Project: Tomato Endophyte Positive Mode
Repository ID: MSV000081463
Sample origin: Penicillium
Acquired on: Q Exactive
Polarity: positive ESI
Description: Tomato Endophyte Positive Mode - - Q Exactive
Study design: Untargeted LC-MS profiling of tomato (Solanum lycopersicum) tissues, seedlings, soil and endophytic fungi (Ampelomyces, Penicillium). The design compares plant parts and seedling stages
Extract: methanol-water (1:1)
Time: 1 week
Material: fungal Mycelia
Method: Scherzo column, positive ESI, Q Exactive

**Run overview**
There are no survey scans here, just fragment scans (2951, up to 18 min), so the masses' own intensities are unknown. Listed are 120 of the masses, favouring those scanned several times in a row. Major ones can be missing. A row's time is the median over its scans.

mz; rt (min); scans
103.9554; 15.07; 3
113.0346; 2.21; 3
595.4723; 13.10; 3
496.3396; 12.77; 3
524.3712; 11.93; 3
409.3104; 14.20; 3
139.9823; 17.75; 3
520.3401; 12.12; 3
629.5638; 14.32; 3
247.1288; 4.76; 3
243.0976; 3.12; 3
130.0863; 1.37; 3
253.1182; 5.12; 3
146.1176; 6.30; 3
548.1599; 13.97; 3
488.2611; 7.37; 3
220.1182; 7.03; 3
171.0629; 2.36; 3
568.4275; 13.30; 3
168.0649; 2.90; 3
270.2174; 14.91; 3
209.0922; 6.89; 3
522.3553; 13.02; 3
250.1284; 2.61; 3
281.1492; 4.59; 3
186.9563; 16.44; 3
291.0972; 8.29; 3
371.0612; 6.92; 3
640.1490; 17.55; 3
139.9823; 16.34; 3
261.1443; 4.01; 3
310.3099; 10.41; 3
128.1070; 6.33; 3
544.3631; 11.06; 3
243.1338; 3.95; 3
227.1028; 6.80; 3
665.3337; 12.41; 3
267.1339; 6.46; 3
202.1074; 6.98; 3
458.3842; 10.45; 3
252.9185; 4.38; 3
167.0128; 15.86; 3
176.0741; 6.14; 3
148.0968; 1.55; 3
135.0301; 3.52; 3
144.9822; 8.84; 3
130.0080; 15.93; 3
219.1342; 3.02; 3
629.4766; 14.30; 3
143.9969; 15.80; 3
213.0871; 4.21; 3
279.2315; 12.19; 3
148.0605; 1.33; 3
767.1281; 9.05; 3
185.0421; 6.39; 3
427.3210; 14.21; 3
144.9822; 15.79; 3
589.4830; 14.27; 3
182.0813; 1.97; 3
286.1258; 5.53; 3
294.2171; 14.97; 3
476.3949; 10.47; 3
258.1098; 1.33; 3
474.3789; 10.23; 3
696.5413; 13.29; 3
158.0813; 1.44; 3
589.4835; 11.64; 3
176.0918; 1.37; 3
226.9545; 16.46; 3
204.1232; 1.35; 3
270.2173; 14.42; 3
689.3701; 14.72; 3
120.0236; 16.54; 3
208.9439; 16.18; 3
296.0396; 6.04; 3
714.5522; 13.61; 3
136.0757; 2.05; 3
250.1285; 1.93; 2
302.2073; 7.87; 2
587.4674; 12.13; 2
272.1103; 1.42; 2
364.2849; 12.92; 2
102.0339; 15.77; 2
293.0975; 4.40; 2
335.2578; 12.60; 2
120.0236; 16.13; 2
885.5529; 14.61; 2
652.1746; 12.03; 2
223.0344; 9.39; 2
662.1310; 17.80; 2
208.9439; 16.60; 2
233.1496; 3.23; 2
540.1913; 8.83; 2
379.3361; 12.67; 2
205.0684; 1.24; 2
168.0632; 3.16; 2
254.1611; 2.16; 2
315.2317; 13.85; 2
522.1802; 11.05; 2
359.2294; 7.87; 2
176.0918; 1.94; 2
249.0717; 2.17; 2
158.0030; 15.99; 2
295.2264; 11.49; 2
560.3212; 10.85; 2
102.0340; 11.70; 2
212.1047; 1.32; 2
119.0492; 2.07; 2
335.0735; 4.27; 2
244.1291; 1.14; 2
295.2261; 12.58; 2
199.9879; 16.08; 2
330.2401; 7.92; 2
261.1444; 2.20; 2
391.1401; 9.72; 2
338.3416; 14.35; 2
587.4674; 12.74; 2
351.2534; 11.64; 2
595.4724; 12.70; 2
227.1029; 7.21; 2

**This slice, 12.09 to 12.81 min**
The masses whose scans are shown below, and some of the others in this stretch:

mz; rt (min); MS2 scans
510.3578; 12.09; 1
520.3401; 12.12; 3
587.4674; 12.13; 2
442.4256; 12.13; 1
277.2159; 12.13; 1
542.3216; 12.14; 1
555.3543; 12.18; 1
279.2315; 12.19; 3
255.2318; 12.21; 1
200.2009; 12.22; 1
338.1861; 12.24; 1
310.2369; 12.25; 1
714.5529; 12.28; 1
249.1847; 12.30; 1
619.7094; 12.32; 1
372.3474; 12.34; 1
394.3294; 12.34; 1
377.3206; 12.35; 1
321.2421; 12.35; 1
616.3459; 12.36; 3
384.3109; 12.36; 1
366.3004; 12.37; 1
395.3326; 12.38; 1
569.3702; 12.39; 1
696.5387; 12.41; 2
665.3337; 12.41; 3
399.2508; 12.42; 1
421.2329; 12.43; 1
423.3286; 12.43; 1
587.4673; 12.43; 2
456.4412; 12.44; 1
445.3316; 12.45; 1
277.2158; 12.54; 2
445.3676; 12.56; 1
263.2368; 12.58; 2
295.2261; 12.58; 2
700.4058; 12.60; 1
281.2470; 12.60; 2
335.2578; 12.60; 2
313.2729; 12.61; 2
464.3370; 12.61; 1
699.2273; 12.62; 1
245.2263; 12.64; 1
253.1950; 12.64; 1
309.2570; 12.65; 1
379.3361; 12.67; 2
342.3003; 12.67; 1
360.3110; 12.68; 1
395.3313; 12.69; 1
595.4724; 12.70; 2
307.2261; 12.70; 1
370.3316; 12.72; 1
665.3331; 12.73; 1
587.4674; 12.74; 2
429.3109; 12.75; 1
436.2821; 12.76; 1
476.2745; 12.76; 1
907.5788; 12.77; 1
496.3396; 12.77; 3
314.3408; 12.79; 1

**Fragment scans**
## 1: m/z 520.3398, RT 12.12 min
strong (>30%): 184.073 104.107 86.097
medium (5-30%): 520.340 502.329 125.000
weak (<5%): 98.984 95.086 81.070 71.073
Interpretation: Lipid: LPC 18:2 (C26H50NO7P, [M+H]+). Double-bond position and branching are not determined.
Assigned peaks: 520.340 = C26H51NO7P+ precursor | 502.329 = C26H49NO6P+ loss of H2O | 184.073 = C5H15NO4P+ | 125.000 = C2H6O4P+ | 104.107 = C5H14NO+ | 86.097 = C5H12N+

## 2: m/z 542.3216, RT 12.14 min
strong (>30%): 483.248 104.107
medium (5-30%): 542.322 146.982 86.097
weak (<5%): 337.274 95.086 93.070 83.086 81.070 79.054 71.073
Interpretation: Appears at about the same time as scan 1, and together they fit one molecule, C26H50NO7P, as [M+H]+ there and [M+Na]+ here. The ion is then C26H50NNaO7P+.
Assigned peaks: 542.322 = C26H50NNaO7P+ precursor | 483.248 = C23H41NaO7P+ loss of C3H9N | 146.982 = C2H5NaO4P+ | 104.107 = C5H14NO+ | 86.097 = C5H12N+

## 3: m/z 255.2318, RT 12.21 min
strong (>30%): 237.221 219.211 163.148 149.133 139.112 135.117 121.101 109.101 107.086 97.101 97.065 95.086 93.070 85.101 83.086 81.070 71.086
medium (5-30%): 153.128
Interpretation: Ion formula C16H31O2+; adduct and structure open. (p = 1.00). Likely class: Fatty Acyls.
Assigned peaks: 237.221 = C16H29O+ loss of H2O | 219.211 = C16H27+ loss of 2 H2O | 153.128 = C10H17O+ loss of C6H14O | 139.112 = C9H15O+ loss of C7H16O | 135.117 = C10H15+ | 121.101 = C9H13+ | 109.101 = C8H13+ loss of C8H18O2 | 107.086 = C8H11+ | 97.101 = C7H13+ loss of C9H18O2 | 97.065 = C6H9O+ loss of C10H22O | 95.086 = C7H11+ loss of C9H20O2 | 93.070 = C7H9+ | 85.101 = C6H13+ loss of C10H18O2 | 83.086 = C6H11+ loss of C10H20O2 | 81.070 = C6H9+ loss of C10H22O2 | 71.086 = C5H11+ loss of C11H20O2

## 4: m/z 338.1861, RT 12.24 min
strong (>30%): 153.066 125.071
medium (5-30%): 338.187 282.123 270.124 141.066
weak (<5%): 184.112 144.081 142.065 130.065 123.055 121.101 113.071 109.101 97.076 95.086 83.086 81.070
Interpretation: Likely formula C20H23N3O2 ([M+H]+, ion C20H24N3O2+). (p = 0.79).
Assigned peaks: 338.187 = C20H24N3O2+ precursor | 282.123 = C16H16N3O2+ loss of C4H8 | 270.124 = C15H16N3O2+ loss of C5H8 | 153.066 = C7H9N2O2+ loss of C13H15N | 141.066 = C6H9N2O2+ loss of C14H15N | 125.071 = C6H9N2O+
Ranked candidates for C20H23N3O2 [M+H]+: 50% Astepyrazinol A, COc1nc(C)c(=O)[nH]c1Cc1c[nH]c2c(CC=C(C)C)cccc12 | 50% something else

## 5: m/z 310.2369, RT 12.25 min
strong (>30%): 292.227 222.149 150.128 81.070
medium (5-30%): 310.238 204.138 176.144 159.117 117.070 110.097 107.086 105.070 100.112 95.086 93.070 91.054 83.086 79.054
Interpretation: Likely formula C18H31NO3 ([M+H]+, ion C18H32NO3+). (p = 0.84).
Assigned peaks: 310.238 = C18H32NO3+ precursor | 292.227 = C18H30NO2+ loss of H2O | 222.149 = C13H20NO2+ loss of C5H12O | 176.144 = C12H18N+ loss of C6H14O3 | 159.117 = C12H15+ | 150.128 = C10H16N+ loss of C8H16O3 | 117.070 = C9H9+ | 110.097 = C7H12N+ | 107.086 = C8H11+ | 105.070 = C8H9+ | 100.112 = C6H14N+ | 95.086 = C7H11+ | 93.070 = C7H9+ | 91.054 = C7H7+ | 83.086 = C6H11+ | 81.070 = C6H9+ | 79.054 = C6H7+
Ranked candidates for C18H31NO3 [M+H]+: 31% 8-(3-hydroxyimino-2-pentylcyclopenten-1-yl)octanoic acid, CCCCCC1=C(CCCCCCCC(=O)O)CCC1=NO | 69% something else

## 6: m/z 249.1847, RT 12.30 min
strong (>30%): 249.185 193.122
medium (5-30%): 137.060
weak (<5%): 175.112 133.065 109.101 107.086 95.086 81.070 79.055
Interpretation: Ion formula C16H25O2+; adduct and structure open. (p = 1.00).
Assigned peaks: 249.185 = C16H25O2+ precursor | 193.122 = C12H17O2+ loss of C4H8 | 137.060 = C8H9O2+ loss of C8H16

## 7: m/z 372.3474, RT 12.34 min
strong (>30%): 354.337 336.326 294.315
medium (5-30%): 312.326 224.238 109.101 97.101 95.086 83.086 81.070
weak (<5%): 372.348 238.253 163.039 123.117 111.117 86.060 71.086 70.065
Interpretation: A weak lead: Cer 22:0;O2, C22H45NO3, [M+H]+. (p = 0.65).
Assigned peaks: 372.348 = C22H46NO3+ precursor | 354.337 = C22H44NO2+ loss of H2O | 336.326 = C22H42NO+ loss of 2 H2O | 312.326 = C20H42NO+ loss of C2H4O2 | 294.315 = C20H40N+ loss of C2H6O3 | 224.238 = C15H30N+ loss of C7H16O3 | 111.117 = C8H15+ | 109.101 = C8H13+ | 97.101 = C7H13+ | 95.086 = C7H11+ | 83.086 = C6H11+ | 81.070 = C6H9+ | 70.065 = C4H8N+

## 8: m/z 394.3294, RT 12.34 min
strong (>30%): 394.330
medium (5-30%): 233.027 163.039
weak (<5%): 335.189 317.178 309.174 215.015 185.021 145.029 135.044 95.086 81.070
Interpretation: Appears at about the same time as scan 7, and together they fit one molecule, C22H45NO3, as [M+H]+ there and [M+Na]+ here. That would make the ion C22H45NNaO3+.

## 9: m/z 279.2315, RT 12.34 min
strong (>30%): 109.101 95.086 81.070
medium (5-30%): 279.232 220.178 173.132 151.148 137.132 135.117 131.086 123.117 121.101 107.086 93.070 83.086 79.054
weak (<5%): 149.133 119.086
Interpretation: [M+H]+ of FA 18:3, C18H30O2; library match, given at the level the spectrum supports. Belongs to fatty acid.
Assigned peaks: 279.232 = C18H31O2+ precursor | 151.148 = C11H19+ loss of C7H12O2 | 149.133 = C11H17+ loss of C7H14O2 | 137.132 = C10H17+ loss of C8H14O2 | 135.117 = C10H15+ loss of C8H16O2 | 131.086 = C10H11+ | 123.117 = C9H15+ loss of C9H16O2 | 121.101 = C9H13+ loss of C9H18O2 | 119.086 = C9H11+ loss of C9H20O2 | 109.101 = C8H13+ loss of C10H18O2 | 107.086 = C8H11+ loss of C10H20O2 | 95.086 = C7H11+ loss of C11H20O2 | 93.070 = C7H9+ loss of C11H22O2 | 83.086 = C6H11+ loss of C12H20O2 | 81.070 = C6H9+ loss of C12H22O2 | 79.054 = C6H7+

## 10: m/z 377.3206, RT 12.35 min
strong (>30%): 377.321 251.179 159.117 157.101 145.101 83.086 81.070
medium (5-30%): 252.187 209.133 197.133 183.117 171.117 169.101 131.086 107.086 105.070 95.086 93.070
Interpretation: Ion formula C28H41+; adduct and structure open. (p = 0.94). Likely class: Steroids and steroid derivatives.
Assigned peaks: 377.321 = C28H41+ precursor | 252.187 = C19H24+• | 251.179 = C19H23+ loss of C9H18 | 209.133 = C16H17+ loss of C12H24 | 197.133 = C15H17+ loss of C13H24 | 183.117 = C14H15+ loss of C14H26 | 171.117 = C13H15+ | 169.101 = C13H13+ | 159.117 = C12H15+ | 157.101 = C12H13+ | 145.101 = C11H13+ | 131.086 = C10H11+ | 107.086 = C8H11+ | 105.070 = C8H9+ | 95.086 = C7H11+ | 93.070 = C7H9+ | 83.086 = C6H11+ | 81.070 = C6H9+
Ranked candidates: 10% CC(C)C(C)C=CC(C)C1CCC2C3=CC=C4C=CCCC4(C)C3=CCC21C as [M+H]+ | 3% 1alpha-hydroxyvitamin D2, C=C1C(=CC=C2CCCC3(C)C2CCC3C(C)C=CC(C)C(C)C)CC(O)CC1O as [M+H-2H2O]+ | 87% something else

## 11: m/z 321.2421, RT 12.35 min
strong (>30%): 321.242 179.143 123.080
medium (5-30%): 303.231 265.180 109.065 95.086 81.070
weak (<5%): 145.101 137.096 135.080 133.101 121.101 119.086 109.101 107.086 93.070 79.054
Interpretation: Level 3: related to FA 18:3, with +C2H2O (+42.0106 Da). Ion C20H33O3+, neutral C20H32O3. The scaffold is a hypothesis.
Assigned peaks: 321.242 = C20H33O3+ precursor | 303.231 = C20H31O2+ loss of H2O | 265.180 = C16H25O3+ loss of C4H8 | 179.143 = C12H19O+ loss of C8H14O2 | 145.101 = C11H13+ loss of C9H20O3 | 137.096 = C9H13O+ loss of C11H20O2 | 135.080 = C9H11O+ loss of C11H22O2 | 133.101 = C10H13+ loss of C10H20O3 | 123.080 = C8H11O+ loss of C12H22O2 | 121.101 = C9H13+ | 119.086 = C9H11+ | 109.101 = C8H13+ | 109.065 = C7H9O+ | 107.086 = C8H11+ | 95.086 = C7H11+ | 93.070 = C7H9+ | 81.070 = C6H9+ | 79.054 = C6H7+

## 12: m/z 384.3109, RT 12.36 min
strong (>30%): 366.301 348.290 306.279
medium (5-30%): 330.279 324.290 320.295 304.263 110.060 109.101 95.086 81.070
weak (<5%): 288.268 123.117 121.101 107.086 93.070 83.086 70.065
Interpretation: Ion formula C22H42NO4+; adduct and structure open. (p = 1.00).
Assigned peaks: 366.301 = C22H40NO3+ loss of H2O | 348.290 = C22H38NO2+ loss of 2 H2O | 330.279 = C22H36NO+ loss of 3 H2O | 324.290 = C20H38NO2+ loss of C2H4O2 | 320.295 = C21H38NO+ loss of CH2O2 + H2O | 306.279 = C20H36NO+ loss of C2H6O3 | 304.263 = C20H34NO+ | 288.268 = C20H34N+ | 123.117 = C9H15+ | 110.060 = C6H8NO+ | 109.101 = C8H13+ | 95.086 = C7H11+ | 93.070 = C7H9+ | 81.070 = C6H9+ | 70.065 = C4H8N+

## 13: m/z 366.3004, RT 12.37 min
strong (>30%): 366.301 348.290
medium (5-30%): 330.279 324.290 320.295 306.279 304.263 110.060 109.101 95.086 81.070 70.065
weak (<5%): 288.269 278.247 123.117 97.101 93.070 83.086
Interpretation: Ion formula C22H40NO3+; adduct and structure open. (p = 0.99).
Assigned peaks: 366.301 = C22H40NO3+ precursor | 348.290 = C22H38NO2+ loss of H2O | 330.279 = C22H36NO+ loss of 2 H2O | 324.290 = C20H38NO2+ loss of C2H2O | 320.295 = C21H38NO+ loss of CH2O2 | 306.279 = C20H36NO+ loss of C2H4O2 | 304.263 = C20H34NO+ loss of C2H6O2 | 288.269 = C20H34N+ loss of C2H6O3 | 278.247 = C18H32NO+ loss of C4H8O2 | 123.117 = C9H15+ | 110.060 = C6H8NO+ | 109.101 = C8H13+ | 97.101 = C7H13+ | 95.086 = C7H11+ | 93.070 = C7H9+ | 83.086 = C6H11+ | 81.070 = C6H9+ | 70.065 = C4H8N+

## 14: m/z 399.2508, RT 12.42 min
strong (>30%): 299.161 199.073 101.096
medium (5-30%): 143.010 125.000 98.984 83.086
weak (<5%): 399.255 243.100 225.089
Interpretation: [M+H]+ of Tri(butoxyethyl)phosphate (C18H39O7P); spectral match. CCCCOCCOP(=O)(OCCOCCCC)OCCOCCCC. Belongs to Organic phosphoric acids and derivatives.
Assigned peaks: 399.255 = C18H40O7P+ precursor | 299.161 = C12H28O6P+ (*OP(=O)(OCCOCCCC)OCCOCCCC) | 225.089 = C8H18O5P+ loss of C10H22O2 | 199.073 = C6H16O5P+ | 143.010 = C2H8O5P+ | 125.000 = C2H6O4P+ | 101.096 = C6H13O+ (*CCOCCCC) | 98.984 = H4O4P+ | 83.086 = C6H11+

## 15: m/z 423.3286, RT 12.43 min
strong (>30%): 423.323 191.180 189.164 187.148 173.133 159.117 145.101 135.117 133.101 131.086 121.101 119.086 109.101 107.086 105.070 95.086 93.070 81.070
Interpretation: Candidate ion formulas, none certain: C26H47O2S+, score 0.11. By mass alone: 173.133 C13H17+, 159.117 C12H15+, 145.101 C11H13+, 135.117 C10H15+, 133.101 C10H13+, 131.086 C10H11+, 121.101 C9H13+, 119.086 C9H11+, 109.101 C8H13+, 107.086 C8H11+, 105.070 C8H9+, 95.086 C7H11+, 93.070 C7H9+, 81.070 C6H9+.

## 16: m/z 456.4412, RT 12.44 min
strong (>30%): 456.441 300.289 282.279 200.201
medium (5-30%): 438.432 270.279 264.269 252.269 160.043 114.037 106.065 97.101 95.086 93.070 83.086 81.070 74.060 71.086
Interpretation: Level 4: C28H57NO3 | [M+H]+.
Assigned peaks: 456.441 = C28H58NO3+ precursor | 438.432 = C28H56NO2+ loss of H2O | 300.289 = C18H38NO2+ loss of C10H20O | 282.279 = C18H36NO+ loss of C10H22O2 | 270.279 = C17H36NO+ loss of C11H22O2 | 252.269 = C17H34N+ | 200.201 = C12H26NO+ | 106.065 = C7H8N+ | 97.101 = C7H13+ | 95.086 = C7H11+ | 93.070 = C7H9+ | 83.086 = C6H11+ | 81.070 = C6H9+ | 74.060 = C3H8NO+ | 71.086 = C5H11+

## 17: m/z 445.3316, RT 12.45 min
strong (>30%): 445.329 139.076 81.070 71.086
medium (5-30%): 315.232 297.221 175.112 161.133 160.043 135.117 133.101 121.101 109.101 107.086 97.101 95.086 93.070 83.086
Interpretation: Best ion formula, uncertain: C28H45O4+. (p = 0.88).
Assigned peaks: 445.329 = C28H45O4+ precursor | 315.232 = C21H31O2+ loss of C7H14O2 | 297.221 = C21H29O+ loss of C7H16O3 | 175.112 = C12H15O+ | 161.133 = C12H17+ | 139.076 = C8H11O2+ | 135.117 = C10H15+ | 133.101 = C10H13+ | 121.101 = C9H13+ | 109.101 = C8H13+ | 107.086 = C8H11+ | 97.101 = C7H13+ | 95.086 = C7H11+ | 93.070 = C7H9+ | 83.086 = C6H11+ | 81.070 = C6H9+ | 71.086 = C5H11+

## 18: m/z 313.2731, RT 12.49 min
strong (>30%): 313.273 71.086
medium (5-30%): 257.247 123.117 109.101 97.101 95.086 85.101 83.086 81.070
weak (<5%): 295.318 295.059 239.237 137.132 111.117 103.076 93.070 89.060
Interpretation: Ion formula C19H37O3+; adduct and structure open. (p = 1.00). Likely class: Glycerolipids.
Assigned peaks: 313.273 = C19H37O3+ precursor | 257.247 = C16H33O2+ loss of C3H4O | 239.237 = C16H31O+ loss of C3H6O2 | 137.132 = C10H17+ loss of C9H20O3 | 123.117 = C9H15+ loss of C10H22O3 | 111.117 = C8H15+ | 109.101 = C8H13+ | 103.076 = C5H11O2+ | 97.101 = C7H13+ | 95.086 = C7H11+ | 93.070 = C7H9+ | 85.101 = C6H13+ | 83.086 = C6H11+ | 81.070 = C6H9+ | 71.086 = C5H11+

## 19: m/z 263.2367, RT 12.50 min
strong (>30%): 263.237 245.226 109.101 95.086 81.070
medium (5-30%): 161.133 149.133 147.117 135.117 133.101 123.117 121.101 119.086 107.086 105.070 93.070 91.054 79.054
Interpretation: Ion formula C18H31O+; adduct and structure open. (p = 1.00). Likely class: Fatty Acyls.
Assigned peaks: 263.237 = C18H31O+ precursor | 245.226 = C18H29+ loss of H2O | 161.133 = C12H17+ loss of C6H14O | 149.133 = C11H17+ loss of C7H14O | 147.117 = C11H15+ loss of C7H16O | 135.117 = C10H15+ loss of C8H16O | 133.101 = C10H13+ loss of C8H18O | 123.117 = C9H15+ loss of C9H16O | 121.101 = C9H13+ loss of C9H18O | 119.086 = C9H11+ loss of C9H20O | 109.101 = C8H13+ loss of C10H18O | 107.086 = C8H11+ loss of C10H20O | 105.070 = C8H9+ loss of C10H22O | 95.086 = C7H11+ loss of C11H20O | 93.070 = C7H9+ loss of C11H22O | 91.054 = C7H7+ loss of C11H24O | 81.070 = C6H9+ loss of C12H22O | 79.054 = C6H7+ loss of C12H24O

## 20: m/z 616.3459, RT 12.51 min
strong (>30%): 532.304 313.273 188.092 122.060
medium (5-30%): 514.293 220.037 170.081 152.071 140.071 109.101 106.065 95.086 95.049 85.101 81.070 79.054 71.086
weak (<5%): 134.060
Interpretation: Likely formula C27H54NO12P ([M+H]+, ion C27H55NO12P+). (p = 0.85). Likely class: Glycerophospholipids.
Assigned peaks: 532.304 = C26H47NO8P+ | 514.293 = C26H45NO7P+ | 313.273 = C19H37O3+ | 220.037 = C7H11NO5P+ | 188.092 = C8H14NO4+ | 170.081 = C8H12NO3+ | 152.071 = C8H10NO2+ | 140.071 = C7H10NO2+ | 134.060 = C8H8NO+ | 122.060 = C7H8NO+ | 109.101 = C8H13+ | 106.065 = C7H8N+ | 95.086 = C7H11+ | 95.049 = C6H7O+ | 85.101 = C6H13+ | 81.070 = C6H9+ | 79.054 = C6H7+ | 71.086 = C5H11+
Ranked candidates for C27H54NO12P [M+H]+: 41% CCCCCCCCCCCCCCCC(=O)OCC(O)COP(=O)(O)OCCNCC1(O)OCC(O)C(O)C1O | 13% CCCCCCCCCCCCCCCC(=O)OC(CO)COP(=O)(O)OCCNCC1(O)OCC(O)C(O)C1O | 46% something else

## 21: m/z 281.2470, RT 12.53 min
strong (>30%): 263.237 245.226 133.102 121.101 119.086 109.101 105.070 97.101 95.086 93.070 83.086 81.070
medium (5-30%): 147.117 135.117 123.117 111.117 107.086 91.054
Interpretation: Ion formula C18H33O2+; adduct and structure open. (p = 1.00). Likely class: Fatty Acyls.
Assigned peaks: 263.237 = C18H31O+ loss of H2O | 245.226 = C18H29+ loss of 2 H2O | 147.117 = C11H15+ | 135.117 = C10H15+ loss of C8H18O2 | 133.102 = C10H13+ | 123.117 = C9H15+ loss of C9H18O2 | 121.101 = C9H13+ loss of C9H20O2 | 119.086 = C9H11+ | 111.117 = C8H15+ loss of C10H18O2 | 109.101 = C8H13+ loss of C10H20O2 | 107.086 = C8H11+ loss of C10H22O2 | 105.070 = C8H9+ | 97.101 = C7H13+ loss of C11H20O2 | 95.086 = C7H11+ loss of C11H22O2 | 93.070 = C7H9+ loss of C11H24O2 | 91.054 = C7H7+ | 83.086 = C6H11+ loss of C12H22O2 | 81.070 = C6H9+

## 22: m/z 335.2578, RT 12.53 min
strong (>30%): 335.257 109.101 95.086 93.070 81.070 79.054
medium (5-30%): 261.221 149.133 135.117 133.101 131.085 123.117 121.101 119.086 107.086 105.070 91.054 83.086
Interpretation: Ion formula C21H35O3+; adduct and structure open. (p = 1.00).
Assigned peaks: 335.257 = C21H35O3+ precursor | 261.221 = C18H29O+ loss of C3H6O2 | 149.133 = C11H17+ loss of C10H18O3 | 135.117 = C10H15+ | 133.101 = C10H13+ | 131.085 = C10H11+ | 123.117 = C9H15+ | 121.101 = C9H13+ | 119.086 = C9H11+ | 109.101 = C8H13+ | 107.086 = C8H11+ | 105.070 = C8H9+ | 95.086 = C7H11+ | 93.070 = C7H9+ | 91.054 = C7H7+ | 83.086 = C6H11+ | 81.070 = C6H9+ | 79.054 = C6H7+

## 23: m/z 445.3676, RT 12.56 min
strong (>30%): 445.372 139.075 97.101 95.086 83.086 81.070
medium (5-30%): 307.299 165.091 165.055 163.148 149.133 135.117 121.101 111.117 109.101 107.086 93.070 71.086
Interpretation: Ion formula C29H49O3+; adduct and structure open. (p = 0.98).
Assigned peaks: 445.372 = C29H49O3+ precursor | 307.299 = C21H39O+ loss of C8H10O2 | 165.091 = C10H13O2+ | 165.055 = C9H9O3+ | 163.148 = C12H19+ | 149.133 = C11H17+ | 139.075 = C8H11O2+ | 135.117 = C10H15+ | 121.101 = C9H13+ | 111.117 = C8H15+ | 109.101 = C8H13+ | 107.086 = C8H11+ | 97.101 = C7H13+ | 95.086 = C7H11+ | 93.070 = C7H9+ | 83.086 = C6H11+ | 81.070 = C6H9+ | 71.086 = C5H11+

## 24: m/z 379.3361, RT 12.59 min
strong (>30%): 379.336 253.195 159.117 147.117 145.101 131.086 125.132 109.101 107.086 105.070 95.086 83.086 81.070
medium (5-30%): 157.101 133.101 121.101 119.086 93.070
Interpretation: Ion formula C28H43+; adduct and structure open. (p = 0.92). Likely class: Steroids and steroid derivatives.
Assigned peaks: 379.336 = C28H43+ precursor | 253.195 = C19H25+ loss of C9H18 | 159.117 = C12H15+ | 157.101 = C12H13+ | 147.117 = C11H15+ | 145.101 = C11H13+ | 133.101 = C10H13+ | 131.086 = C10H11+ | 125.132 = C9H17+ | 121.101 = C9H13+ | 119.086 = C9H11+ | 109.101 = C8H13+ | 107.086 = C8H11+ | 105.070 = C8H9+ | 95.086 = C7H11+ | 93.070 = C7H9+ | 83.086 = C6H11+ | 81.070 = C6H9+

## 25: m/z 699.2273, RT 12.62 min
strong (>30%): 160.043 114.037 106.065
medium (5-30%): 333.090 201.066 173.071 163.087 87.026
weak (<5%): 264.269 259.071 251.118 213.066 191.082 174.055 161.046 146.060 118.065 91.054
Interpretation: Ion formula C32H39N6O8S2+; adduct and structure open. (p = 1.00). Likely class: Peptidomimetics.
Assigned peaks: 191.082 = C10H11N2O2+ | 173.071 = C10H9N2O+ | 163.087 = C9H11N2O+ | 160.043 = C6H10NO2S+ | 146.060 = C9H8NO+ | 118.065 = C8H8N+ | 114.037 = C5H8NS+ | 106.065 = C7H8N+ | 87.026 = C4H7S+

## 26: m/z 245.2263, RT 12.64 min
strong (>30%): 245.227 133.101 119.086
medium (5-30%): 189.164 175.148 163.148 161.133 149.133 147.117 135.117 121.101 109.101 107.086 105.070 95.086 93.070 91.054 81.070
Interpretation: Ion formula C18H29+; adduct and structure open. (p = 1.00).
Assigned peaks: 245.227 = C18H29+ precursor | 189.164 = C14H21+ loss of C4H8 | 175.148 = C13H19+ loss of C5H10 | 163.148 = C12H19+ loss of C6H10 | 161.133 = C12H17+ loss of C6H12 | 149.133 = C11H17+ loss of C7H12 | 147.117 = C11H15+ loss of C7H14 | 135.117 = C10H15+ loss of C8H14 | 133.101 = C10H13+ loss of C8H16 | 121.101 = C9H13+ loss of C9H16 | 119.086 = C9H11+ loss of C9H18 | 109.101 = C8H13+ loss of C10H16 | 107.086 = C8H11+ loss of C10H18 | 105.070 = C8H9+ loss of C10H20 | 95.086 = C7H11+ loss of C11H18 | 93.070 = C7H9+ loss of C11H20 | 91.054 = C7H7+ loss of C11H22 | 81.070 = C6H9+ loss of C12H20

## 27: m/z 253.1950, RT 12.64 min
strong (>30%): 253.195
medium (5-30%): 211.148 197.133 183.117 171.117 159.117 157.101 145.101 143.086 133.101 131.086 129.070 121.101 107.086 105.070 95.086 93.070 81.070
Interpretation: Ion formula C19H25+; adduct and structure open. (p = 1.00).
Assigned peaks: 253.195 = C19H25+ precursor | 211.148 = C16H19+ loss of C3H6 | 197.133 = C15H17+ loss of C4H8 | 183.117 = C14H15+ loss of C5H10 | 171.117 = C13H15+ loss of C6H10 | 159.117 = C12H15+ loss of C7H10 | 157.101 = C12H13+ loss of C7H12 | 145.101 = C11H13+ loss of C8H12 | 143.086 = C11H11+ loss of C8H14 | 133.101 = C10H13+ loss of C9H12 | 131.086 = C10H11+ loss of C9H14 | 129.070 = C10H9+ loss of C9H16 | 121.101 = C9H13+ loss of C10H12 | 107.086 = C8H11+ loss of C11H14 | 105.070 = C8H9+ loss of C11H16 | 95.086 = C7H11+ loss of C12H14 | 93.070 = C7H9+ loss of C12H16 | 81.070 = C6H9+ loss of C13H16

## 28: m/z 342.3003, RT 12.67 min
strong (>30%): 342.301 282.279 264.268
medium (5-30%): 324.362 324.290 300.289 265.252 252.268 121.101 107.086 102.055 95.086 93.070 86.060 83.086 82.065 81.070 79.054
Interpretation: Ion formula C20H40NO3+; adduct and structure open. (p = 1.00).
Assigned peaks: 342.301 = C20H40NO3+ precursor | 324.290 = C20H38NO2+ loss of H2O | 300.289 = C18H38NO2+ loss of C2H2O | 282.279 = C18H36NO+ loss of C2H4O2 | 265.252 = C18H33O+ loss of C2H7NO2 | 264.268 = C18H34N+ loss of C2H6O3 | 252.268 = C17H34N+ loss of C3H6O3 | 121.101 = C9H13+ | 107.086 = C8H11+ | 102.055 = C4H8NO2+ | 95.086 = C7H11+ | 93.070 = C7H9+ | 86.060 = C4H8NO+ | 83.086 = C6H11+ | 82.065 = C5H8N+ | 81.070 = C6H9+ | 79.054 = C6H7+

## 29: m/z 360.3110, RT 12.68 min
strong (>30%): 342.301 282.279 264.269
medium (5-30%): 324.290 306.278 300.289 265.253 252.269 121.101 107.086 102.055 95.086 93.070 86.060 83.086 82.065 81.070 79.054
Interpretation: Cer 20:0;O3, C20H41NO4, [M+H]+ (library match). Only the total of carbons and double bonds is known. (ceramide).
Assigned peaks: 342.301 = C20H40NO3+ loss of H2O | 324.290 = C20H38NO2+ loss of 2 H2O | 300.289 = C18H38NO2+ loss of C2H4O2 | 282.279 = C18H36NO+ loss of C2H6O3 | 265.253 = C18H33O+ | 264.269 = C18H34N+ | 252.269 = C17H34N+ loss of C3H8O4 | 121.101 = C9H13+ | 107.086 = C8H11+ | 102.055 = C4H8NO2+ | 95.086 = C7H11+ | 93.070 = C7H9+ | 86.060 = C4H8NO+ | 83.086 = C6H11+ | 82.065 = C5H8N+ | 81.070 = C6H9+ | 79.054 = C6H7+

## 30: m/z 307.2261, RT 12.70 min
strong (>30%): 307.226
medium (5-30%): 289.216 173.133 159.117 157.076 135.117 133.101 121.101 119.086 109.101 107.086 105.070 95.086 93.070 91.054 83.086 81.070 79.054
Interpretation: Ion formula C19H31O3+; adduct and structure open. (p = 1.00).
Assigned peaks: 307.226 = C19H31O3+ precursor | 289.216 = C19H29O2+ loss of H2O | 173.133 = C13H17+ loss of C6H14O3 | 159.117 = C12H15+ loss of C7H16O3 | 135.117 = C10H15+ loss of C9H16O3 | 133.101 = C10H13+ loss of C9H18O3 | 121.101 = C9H13+ loss of C10H18O3 | 119.086 = C9H11+ loss of C10H20O3 | 109.101 = C8H13+ loss of C11H18O3 | 107.086 = C8H11+ | 105.070 = C8H9+ | 95.086 = C7H11+ | 93.070 = C7H9+ | 91.054 = C7H7+ | 83.086 = C6H11+ | 81.070 = C6H9+ | 79.054 = C6H7+

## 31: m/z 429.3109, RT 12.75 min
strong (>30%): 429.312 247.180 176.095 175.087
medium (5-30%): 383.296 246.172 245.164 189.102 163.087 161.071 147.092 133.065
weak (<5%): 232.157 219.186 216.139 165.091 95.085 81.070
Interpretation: Best ion formula, uncertain: C26H41N2O3+. (p = 0.79).
Assigned peaks: 429.312 = C26H41N2O3+ precursor | 247.180 = C15H23N2O+ loss of C11H18O2 | 245.164 = C15H21N2O+ loss of C11H20O2 | 219.186 = C14H23N2+ | 189.102 = C11H13N2O+ | 176.095 = C10H12N2O+• | 175.087 = C10H11N2O+ | 163.087 = C9H11N2O+ | 161.071 = C9H9N2O+ | 147.092 = C9H11N2+ | 133.065 = C9H9O+ | 95.085 = C7H11+

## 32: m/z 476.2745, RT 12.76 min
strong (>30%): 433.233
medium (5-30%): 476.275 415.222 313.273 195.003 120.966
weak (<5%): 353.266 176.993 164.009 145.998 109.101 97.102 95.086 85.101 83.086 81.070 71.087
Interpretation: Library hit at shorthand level: LPE 16:0 | C21H44NO7P | [M+Na]+. Class: lysophosphatidylethanolamine.
Assigned peaks: 476.275 = C21H44NNaO7P+ precursor | 433.233 = C19H39NaO7P+ loss of C2H5N | 415.222 = C19H37NaO6P+ loss of C2H7NO | 353.266 = C19H38NaO4+ loss of C2H6NO3P | 313.273 = C19H37O3+ loss of C2H7NNaO4P | 195.003 = C3H9NaO6P+ | 176.993 = C3H7NaO5P+ | 164.009 = C2H8NNaO4P+ | 145.998 = C2H6NNaO3P+ | 109.101 = C8H13+ | 97.102 = C7H13+ | 95.086 = C7H11+ | 85.101 = C6H13+ | 83.086 = C6H11+ | 81.070 = C6H9+ | 71.087 = C5H11+

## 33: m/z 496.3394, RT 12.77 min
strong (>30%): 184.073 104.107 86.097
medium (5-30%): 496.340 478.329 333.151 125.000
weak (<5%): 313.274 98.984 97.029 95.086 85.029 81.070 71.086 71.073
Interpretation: LPC 16:0, C24H50NO7P, [M+H]+; lysophosphatidylcholine by its class-specific fragments.
Assigned peaks: 496.340 = C24H51NO7P+ precursor | 478.329 = C24H49NO6P+ loss of H2O | 184.073 = C5H15NO4P+ | 125.000 = C2H6O4P+ | 104.107 = C5H14NO+ | 86.097 = C5H12N+

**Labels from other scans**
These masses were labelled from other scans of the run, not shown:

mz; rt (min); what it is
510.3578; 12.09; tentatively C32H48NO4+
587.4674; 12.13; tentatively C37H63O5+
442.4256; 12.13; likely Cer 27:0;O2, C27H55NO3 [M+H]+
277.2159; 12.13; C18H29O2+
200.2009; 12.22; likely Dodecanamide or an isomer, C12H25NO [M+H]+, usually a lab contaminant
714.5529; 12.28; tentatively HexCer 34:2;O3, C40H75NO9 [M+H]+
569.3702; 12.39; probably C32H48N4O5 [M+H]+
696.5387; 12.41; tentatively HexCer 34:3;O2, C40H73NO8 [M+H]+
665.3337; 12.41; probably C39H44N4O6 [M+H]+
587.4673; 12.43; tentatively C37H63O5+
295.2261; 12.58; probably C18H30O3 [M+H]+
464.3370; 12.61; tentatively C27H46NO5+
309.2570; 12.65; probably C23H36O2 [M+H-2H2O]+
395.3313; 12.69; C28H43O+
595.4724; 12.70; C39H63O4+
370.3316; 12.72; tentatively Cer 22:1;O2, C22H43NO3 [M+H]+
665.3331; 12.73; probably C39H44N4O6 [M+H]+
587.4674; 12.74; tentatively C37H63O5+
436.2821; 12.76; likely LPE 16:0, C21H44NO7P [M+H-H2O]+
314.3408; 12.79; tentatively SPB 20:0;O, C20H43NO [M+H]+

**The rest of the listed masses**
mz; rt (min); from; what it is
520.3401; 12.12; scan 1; LPC 18:2, C26H50NO7P [M+H]+
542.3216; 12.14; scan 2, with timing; probably [M+Na]+ of the molecule that gives 520.3401 (LPC 18:2)
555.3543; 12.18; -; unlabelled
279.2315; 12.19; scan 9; putatively FA 18:3, C18H30O2 [M+H]+
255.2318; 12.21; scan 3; C16H31O2+
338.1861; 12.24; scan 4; probably C20H23N3O2 [M+H]+
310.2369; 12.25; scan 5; probably C18H31NO3 [M+H]+
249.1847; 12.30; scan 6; C16H25O2+
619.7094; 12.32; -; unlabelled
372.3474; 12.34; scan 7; tentatively Cer 22:0;O2, C22H45NO3 [M+H]+
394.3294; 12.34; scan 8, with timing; probably [M+Na]+ of the molecule that gives 372.3474 (tentatively Cer 22:0;O2)
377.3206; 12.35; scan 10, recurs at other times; C28H41+ (perhaps background, or a peak's tail)
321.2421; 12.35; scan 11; C20H33O3+
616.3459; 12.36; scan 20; probably C27H54NO12P [M+H]+
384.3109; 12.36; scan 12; C22H42NO4+
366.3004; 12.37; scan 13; C22H40NO3+
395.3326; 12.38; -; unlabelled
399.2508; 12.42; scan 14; putatively Tri(butoxyethyl)phosphate, C18H39O7P [M+H]+, usually a lab contaminant
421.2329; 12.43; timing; probably [M+Na]+ of the molecule that gives 399.2508 (putatively Tri(butoxyethyl)phosphate), usually a lab contaminant
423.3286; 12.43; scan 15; unlabelled
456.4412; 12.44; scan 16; probably C28H57NO3 [M+H]+
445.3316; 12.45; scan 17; tentatively C28H45O4+
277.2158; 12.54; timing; probably [M+H-H2O]+ of the molecule that gives 295.2261 (C18H30O3)
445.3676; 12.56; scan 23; C29H49O3+
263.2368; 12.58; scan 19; C18H31O+
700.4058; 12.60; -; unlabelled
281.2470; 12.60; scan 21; C18H33O2+
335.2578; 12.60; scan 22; C21H35O3+
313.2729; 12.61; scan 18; C19H37O3+
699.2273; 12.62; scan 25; C32H39N6O8S2+
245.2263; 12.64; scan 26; C18H29+
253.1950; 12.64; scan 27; C19H25+
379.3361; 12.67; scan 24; C28H43+
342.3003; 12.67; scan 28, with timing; probably [M+H-H2O]+ of the molecule that gives 360.3110 (putatively Cer 20:0;O3)
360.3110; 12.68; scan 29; putatively Cer 20:0;O3, C20H41NO4 [M+H]+
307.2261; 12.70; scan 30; C19H31O3+
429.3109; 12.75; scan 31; tentatively C26H41N2O3+
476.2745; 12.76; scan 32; putatively LPE 16:0, C21H44NO7P [M+Na]+
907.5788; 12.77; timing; probably [2M+H]+ of the molecule that gives 476.2745 (putatively LPE 16:0)
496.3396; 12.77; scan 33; LPC 16:0, C24H50NO7P [M+H]+

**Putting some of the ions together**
- At 12.12 min, 2 masses probably come from one molecule, LPC 18:2 (C26H50NO7P): 520.3401 [M+H]+ and 542.3216 [M+Na]+.
- At 12.34 min, 2 masses probably come from one molecule, tentatively Cer 22:0;O2 (C22H45NO3): 372.3474 [M+H]+ and 394.3294 [M+Na]+.
- At 12.42 min, 2 masses probably come from one molecule, putatively Tri(butoxyethyl)phosphate (C18H39O7P), usually a lab contaminant: 399.2508 [M+H]+ and 421.2329 [M+Na]+.
- At 12.58 min, 2 masses probably come from one molecule, C18H30O3: 295.2261 [M+H]+ and 277.2158 [M+H-H2O]+.
- At 12.68 min, 2 masses probably come from one molecule, putatively Cer 20:0;O3 (C20H41NO4): 360.3110 [M+H]+ and 342.3003 [M+H-H2O]+.
- At 12.76 min, 2 masses probably come from one molecule, putatively LPE 16:0 (C21H44NO7P): 476.2745 [M+Na]+ and 907.5788 [2M+H]+.